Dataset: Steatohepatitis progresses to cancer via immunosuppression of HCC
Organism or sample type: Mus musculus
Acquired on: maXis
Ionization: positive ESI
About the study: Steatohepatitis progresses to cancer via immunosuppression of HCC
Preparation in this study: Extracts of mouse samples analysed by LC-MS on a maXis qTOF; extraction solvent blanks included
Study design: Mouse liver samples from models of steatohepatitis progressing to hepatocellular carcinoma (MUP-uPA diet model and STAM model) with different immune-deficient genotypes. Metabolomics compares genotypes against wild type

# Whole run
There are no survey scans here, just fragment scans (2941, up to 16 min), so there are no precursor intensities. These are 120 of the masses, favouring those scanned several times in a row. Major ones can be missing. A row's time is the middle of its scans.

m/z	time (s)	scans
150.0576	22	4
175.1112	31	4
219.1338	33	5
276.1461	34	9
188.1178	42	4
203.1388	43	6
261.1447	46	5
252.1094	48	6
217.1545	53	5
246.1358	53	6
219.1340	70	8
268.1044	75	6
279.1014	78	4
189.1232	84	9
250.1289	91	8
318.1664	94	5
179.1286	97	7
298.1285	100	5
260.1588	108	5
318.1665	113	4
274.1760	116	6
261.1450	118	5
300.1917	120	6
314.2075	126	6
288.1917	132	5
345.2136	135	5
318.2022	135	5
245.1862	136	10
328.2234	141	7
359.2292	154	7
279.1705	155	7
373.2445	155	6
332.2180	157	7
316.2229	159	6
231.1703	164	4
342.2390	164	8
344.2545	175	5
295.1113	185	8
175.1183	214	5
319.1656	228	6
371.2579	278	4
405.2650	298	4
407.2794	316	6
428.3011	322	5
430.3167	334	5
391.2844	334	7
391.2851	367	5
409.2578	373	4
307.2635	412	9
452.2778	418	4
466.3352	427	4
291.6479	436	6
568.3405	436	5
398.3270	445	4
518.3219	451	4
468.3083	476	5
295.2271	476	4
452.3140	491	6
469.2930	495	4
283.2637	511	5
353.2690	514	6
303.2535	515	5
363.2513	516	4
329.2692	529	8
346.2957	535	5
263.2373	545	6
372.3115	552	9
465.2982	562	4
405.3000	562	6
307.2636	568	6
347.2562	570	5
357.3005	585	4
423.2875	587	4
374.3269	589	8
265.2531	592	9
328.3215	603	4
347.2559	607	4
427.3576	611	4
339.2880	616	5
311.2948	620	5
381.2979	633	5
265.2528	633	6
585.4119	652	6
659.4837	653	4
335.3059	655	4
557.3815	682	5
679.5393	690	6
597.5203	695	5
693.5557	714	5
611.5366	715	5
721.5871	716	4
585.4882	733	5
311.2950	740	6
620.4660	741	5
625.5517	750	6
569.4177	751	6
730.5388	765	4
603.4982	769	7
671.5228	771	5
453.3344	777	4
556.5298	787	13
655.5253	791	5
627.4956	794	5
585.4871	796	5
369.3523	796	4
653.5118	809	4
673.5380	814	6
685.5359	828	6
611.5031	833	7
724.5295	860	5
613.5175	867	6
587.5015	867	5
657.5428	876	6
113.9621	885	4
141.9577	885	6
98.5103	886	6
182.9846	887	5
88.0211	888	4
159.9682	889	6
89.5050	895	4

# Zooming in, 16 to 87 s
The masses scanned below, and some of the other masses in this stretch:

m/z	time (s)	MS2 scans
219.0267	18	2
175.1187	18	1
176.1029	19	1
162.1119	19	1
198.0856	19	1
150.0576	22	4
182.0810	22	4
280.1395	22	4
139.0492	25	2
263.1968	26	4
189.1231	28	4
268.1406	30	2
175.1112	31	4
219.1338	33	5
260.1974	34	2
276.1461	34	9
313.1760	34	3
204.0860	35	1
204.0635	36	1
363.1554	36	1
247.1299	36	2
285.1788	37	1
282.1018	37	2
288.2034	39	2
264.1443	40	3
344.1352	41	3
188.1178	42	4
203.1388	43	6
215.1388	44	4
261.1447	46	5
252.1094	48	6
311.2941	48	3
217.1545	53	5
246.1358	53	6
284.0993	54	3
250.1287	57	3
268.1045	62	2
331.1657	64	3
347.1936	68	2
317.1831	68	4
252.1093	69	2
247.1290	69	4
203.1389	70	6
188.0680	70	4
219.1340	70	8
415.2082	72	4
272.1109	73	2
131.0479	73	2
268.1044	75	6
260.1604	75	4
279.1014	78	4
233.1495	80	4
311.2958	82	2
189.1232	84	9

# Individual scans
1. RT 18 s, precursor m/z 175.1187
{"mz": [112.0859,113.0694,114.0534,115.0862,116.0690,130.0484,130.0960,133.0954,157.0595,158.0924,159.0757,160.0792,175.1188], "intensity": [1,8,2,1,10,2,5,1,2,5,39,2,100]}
Assigned product ions: 158.0924 C6H12N3O2+, 130.0960 C5H12N3O+. Ion formula C6H15N4O2+; adduct and structure open.

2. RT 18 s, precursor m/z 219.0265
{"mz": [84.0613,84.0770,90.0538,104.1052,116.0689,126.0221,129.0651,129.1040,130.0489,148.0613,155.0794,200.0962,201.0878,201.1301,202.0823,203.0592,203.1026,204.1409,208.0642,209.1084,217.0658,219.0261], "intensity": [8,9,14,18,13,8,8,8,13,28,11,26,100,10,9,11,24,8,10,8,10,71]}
Small ions: 130.0489 C5H8NO3+.

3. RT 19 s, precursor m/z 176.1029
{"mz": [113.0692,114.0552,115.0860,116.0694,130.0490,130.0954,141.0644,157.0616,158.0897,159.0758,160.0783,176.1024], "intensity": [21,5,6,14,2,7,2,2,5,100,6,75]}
Putatively Citrulline (C6H13N3O3, [M+H]+): NC(=O)NCCCC(N)C(=O)O

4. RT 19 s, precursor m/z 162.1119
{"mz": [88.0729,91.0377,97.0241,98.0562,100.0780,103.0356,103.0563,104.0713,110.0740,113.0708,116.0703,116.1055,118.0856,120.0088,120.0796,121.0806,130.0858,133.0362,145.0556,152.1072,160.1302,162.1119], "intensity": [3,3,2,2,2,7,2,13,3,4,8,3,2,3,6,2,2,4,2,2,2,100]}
Ion formula C7H16NO3+; adduct and structure open. A better scan would help confirm this.

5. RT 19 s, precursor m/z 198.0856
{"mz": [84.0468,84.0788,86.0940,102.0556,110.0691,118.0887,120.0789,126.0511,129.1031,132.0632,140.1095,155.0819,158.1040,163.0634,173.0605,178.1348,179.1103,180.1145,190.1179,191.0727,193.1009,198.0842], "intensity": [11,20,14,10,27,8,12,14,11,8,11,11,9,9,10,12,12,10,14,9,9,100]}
Elutes with scan 3, and together they fit one molecule, C6H13N3O3, as [M+H]+ there and [M+Na]+ here. So this ion is probably C6H13N3NaO3+.

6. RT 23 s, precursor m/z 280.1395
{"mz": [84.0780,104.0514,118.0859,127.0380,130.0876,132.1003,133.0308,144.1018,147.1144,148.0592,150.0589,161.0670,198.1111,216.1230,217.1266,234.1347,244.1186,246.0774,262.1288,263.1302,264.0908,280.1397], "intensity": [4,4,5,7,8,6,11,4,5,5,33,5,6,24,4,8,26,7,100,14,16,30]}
Ion formula C11H22NO7+; adduct and structure open. A better scan would help confirm this.

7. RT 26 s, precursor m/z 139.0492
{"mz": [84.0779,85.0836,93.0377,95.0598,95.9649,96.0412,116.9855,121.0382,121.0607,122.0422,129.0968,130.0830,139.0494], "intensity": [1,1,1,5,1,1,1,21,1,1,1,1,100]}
Precursor loses H2O to 121.0382, CO2 to 95.0598. Small ions: 95.0598 C5H7N2+.

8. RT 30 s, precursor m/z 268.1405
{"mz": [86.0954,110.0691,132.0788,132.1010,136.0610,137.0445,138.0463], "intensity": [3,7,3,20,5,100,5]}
Best ion formula, uncertain: C10H22NO7+. Another ion of the same compound would help confirm this.

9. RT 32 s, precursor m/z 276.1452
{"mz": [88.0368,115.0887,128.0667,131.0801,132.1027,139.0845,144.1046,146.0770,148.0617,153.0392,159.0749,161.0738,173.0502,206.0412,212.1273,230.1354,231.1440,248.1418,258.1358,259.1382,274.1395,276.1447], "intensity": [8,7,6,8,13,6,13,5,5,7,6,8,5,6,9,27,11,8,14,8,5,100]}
Precursor loses CH2O2 + H2O to 212.1273.

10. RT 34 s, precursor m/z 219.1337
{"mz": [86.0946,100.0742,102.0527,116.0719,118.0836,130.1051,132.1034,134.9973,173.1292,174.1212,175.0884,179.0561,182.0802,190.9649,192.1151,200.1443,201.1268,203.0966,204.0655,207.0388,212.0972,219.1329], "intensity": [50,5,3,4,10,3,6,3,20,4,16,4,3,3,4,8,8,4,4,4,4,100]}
Best ion formula, uncertain: C9H19N2O4+.

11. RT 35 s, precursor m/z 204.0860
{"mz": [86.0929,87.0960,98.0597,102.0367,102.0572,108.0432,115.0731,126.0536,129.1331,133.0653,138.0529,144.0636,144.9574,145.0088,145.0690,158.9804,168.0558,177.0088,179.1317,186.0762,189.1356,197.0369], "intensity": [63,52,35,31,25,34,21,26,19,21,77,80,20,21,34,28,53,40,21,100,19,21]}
Best ion formula, uncertain: C8H14NO5+. Much of the strong signal is not assigned to this ion.

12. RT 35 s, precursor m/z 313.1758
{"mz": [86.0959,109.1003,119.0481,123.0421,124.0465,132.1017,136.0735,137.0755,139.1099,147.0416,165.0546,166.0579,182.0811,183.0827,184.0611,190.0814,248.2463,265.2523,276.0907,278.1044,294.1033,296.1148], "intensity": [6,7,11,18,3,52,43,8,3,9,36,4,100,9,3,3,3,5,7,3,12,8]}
Small ions: 132.1017 C6H14NO2+, 109.1003 C8H13+, 86.0959 C5H12N+.

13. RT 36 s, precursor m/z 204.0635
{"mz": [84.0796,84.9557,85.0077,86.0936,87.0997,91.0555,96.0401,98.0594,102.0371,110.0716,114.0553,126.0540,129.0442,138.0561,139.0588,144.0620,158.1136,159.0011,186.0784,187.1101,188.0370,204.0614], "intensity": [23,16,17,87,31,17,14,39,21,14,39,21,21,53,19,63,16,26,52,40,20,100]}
Ion formula C9H11NNaO3+; adduct and structure open. Another ion of the same compound would help confirm this.

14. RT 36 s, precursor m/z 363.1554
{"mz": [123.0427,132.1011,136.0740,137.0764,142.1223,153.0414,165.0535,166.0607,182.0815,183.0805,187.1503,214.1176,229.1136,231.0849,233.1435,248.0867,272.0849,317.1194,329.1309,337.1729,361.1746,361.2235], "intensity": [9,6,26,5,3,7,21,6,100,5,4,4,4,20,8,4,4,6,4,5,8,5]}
Ion formula C18H23N2O6+; adduct and structure open. A better scan would help confirm this.

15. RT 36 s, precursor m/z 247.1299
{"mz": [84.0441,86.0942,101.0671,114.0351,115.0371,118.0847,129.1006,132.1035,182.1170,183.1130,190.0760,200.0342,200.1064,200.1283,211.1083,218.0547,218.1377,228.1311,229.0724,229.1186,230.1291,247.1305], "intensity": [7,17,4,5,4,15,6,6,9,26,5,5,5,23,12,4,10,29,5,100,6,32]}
Best ion formula, uncertain: C10H19N2O5+. A better scan would help confirm this.

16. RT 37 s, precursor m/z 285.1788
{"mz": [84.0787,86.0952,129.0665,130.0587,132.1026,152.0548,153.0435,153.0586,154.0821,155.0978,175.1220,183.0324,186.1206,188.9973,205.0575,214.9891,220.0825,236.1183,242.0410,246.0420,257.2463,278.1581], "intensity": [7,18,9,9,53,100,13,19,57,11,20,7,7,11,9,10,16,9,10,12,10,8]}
Ion formula C12H26N2NaO4+; adduct and structure open. Another ion of the same compound would help confirm this.

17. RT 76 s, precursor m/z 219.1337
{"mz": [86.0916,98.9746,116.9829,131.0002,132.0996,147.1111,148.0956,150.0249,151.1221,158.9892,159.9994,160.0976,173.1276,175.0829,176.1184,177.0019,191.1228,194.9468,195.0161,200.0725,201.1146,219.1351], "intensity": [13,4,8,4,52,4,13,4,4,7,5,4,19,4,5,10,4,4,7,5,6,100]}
Precursor loses CH2O2 to 173.1276. Small ions: 173.1276 C8H17N2O2+, 151.1221 C9H15N2+, 148.0956 C6H14NO3+.

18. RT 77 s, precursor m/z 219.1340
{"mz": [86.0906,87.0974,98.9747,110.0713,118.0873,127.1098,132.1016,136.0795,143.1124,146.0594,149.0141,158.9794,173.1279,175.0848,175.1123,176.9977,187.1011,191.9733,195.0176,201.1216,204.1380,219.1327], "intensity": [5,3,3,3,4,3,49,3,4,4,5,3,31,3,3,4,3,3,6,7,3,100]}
[M+H]+ of C9H18N2O4; a weak lead is Serylleucine, CC(C)CC(NC(=O)C(N)CO)C(=O)O or something close to it.
Candidates for C9H18N2O4 [M+H]+, with the chance of each: Serylleucine, CC(C)CC(NC(=O)C(N)CO)C(=O)O 0.44 | CC(C)CC(NC(=O)C(O)CN)C(=O)O 0.04 | none of these 0.52

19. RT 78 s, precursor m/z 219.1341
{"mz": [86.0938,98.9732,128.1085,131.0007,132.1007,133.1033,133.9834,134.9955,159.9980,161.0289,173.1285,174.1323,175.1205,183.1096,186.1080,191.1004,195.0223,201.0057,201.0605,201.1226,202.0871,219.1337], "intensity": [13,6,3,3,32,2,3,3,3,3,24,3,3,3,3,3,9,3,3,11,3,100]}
Fragment formulas: 201.1226 C9H17N2O3+, 173.1285 C8H17N2O2+, 132.1007 C6H14NO2+. [M+H]+ of C9H18N2O4; a weak lead is Serylleucine, CC(C)CC(NC(=O)C(N)CO)C(=O)O or something close to it. Class: Carboxylic acids and derivatives.
Candidates for C9H18N2O4 [M+H]+, with the chance of each: Serylleucine, CC(C)CC(NC(=O)C(N)CO)C(=O)O 0.34 | CC(C)CC(NC(=O)C(O)CN)C(=O)O 0.08 | none of these 0.58

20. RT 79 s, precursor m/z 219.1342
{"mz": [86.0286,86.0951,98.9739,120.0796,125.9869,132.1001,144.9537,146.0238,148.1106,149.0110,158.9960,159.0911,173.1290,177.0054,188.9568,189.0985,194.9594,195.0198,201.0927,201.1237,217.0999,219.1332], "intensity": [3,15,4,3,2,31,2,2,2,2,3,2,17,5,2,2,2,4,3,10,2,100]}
Assigned ions: 120.0796 C8H10N+, 86.0951 C5H12N+. Ion formula C9H19N2O4+; adduct and structure open.

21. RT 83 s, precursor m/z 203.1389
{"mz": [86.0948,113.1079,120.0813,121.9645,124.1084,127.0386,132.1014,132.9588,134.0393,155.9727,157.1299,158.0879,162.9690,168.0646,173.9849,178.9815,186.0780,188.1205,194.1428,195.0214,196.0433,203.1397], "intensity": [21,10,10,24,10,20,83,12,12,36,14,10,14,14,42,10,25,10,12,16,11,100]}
Small ions: 132.1014 C6H14NO2+.

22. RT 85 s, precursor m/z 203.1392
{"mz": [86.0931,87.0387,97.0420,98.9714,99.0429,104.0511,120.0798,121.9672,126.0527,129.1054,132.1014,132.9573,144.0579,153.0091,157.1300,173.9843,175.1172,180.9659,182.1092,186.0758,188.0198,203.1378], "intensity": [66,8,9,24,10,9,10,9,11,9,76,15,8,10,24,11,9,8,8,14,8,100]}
Ion formula C9H19N2O3+; adduct and structure open.

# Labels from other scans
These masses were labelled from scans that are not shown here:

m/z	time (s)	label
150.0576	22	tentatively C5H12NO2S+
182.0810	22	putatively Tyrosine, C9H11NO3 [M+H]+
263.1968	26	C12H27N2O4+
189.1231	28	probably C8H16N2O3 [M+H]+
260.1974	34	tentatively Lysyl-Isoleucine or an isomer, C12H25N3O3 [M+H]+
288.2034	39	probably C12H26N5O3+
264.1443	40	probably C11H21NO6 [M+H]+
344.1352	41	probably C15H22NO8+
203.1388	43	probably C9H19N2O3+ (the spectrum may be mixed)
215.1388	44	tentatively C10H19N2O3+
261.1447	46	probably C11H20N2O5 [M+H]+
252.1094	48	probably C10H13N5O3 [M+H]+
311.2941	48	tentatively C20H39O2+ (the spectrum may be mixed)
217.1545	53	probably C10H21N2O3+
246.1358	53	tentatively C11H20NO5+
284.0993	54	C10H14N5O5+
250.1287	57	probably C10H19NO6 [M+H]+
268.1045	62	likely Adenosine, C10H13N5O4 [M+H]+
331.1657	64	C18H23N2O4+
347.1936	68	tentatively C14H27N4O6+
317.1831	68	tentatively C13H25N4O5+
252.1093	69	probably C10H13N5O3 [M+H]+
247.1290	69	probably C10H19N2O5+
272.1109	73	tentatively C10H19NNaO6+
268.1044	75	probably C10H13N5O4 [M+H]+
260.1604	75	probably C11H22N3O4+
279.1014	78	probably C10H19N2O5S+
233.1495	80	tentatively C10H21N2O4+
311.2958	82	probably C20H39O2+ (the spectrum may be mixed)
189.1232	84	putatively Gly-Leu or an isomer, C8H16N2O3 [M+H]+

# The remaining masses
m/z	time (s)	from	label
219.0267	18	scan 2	unknown
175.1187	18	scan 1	probably C6H15N4O2+
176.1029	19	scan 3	putatively Citrulline, C6H13N3O3 [M+H]+
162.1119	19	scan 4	probably C7H16NO3+
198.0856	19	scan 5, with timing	probably [M+Na]+ of the molecule that gives 176.1029 (putatively Citrulline)
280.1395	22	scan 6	probably C11H22NO7+
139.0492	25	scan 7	unknown
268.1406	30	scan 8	tentatively C10H22NO7+
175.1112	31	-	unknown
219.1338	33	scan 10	tentatively C9H19N2O4+
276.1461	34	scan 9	unknown
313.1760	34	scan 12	unknown
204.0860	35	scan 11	tentatively C8H14NO5+ (the spectrum may be mixed)
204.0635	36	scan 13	probably C9H11NNaO3+
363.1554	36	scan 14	probably C18H23N2O6+
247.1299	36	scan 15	tentatively C10H19N2O5+
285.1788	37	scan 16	probably C12H26N2NaO4+
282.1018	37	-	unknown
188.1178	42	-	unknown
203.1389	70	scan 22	probably C9H19N2O3+
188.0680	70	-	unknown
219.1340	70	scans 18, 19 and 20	tentatively Serylleucine or an isomer, C9H18N2O4 [M+H]+
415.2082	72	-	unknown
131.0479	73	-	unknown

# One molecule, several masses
- At 19 s, 2 masses probably come from one molecule, putatively Citrulline (C6H13N3O3): 176.1029 [M+H]+ and 198.0856 [M+Na]+.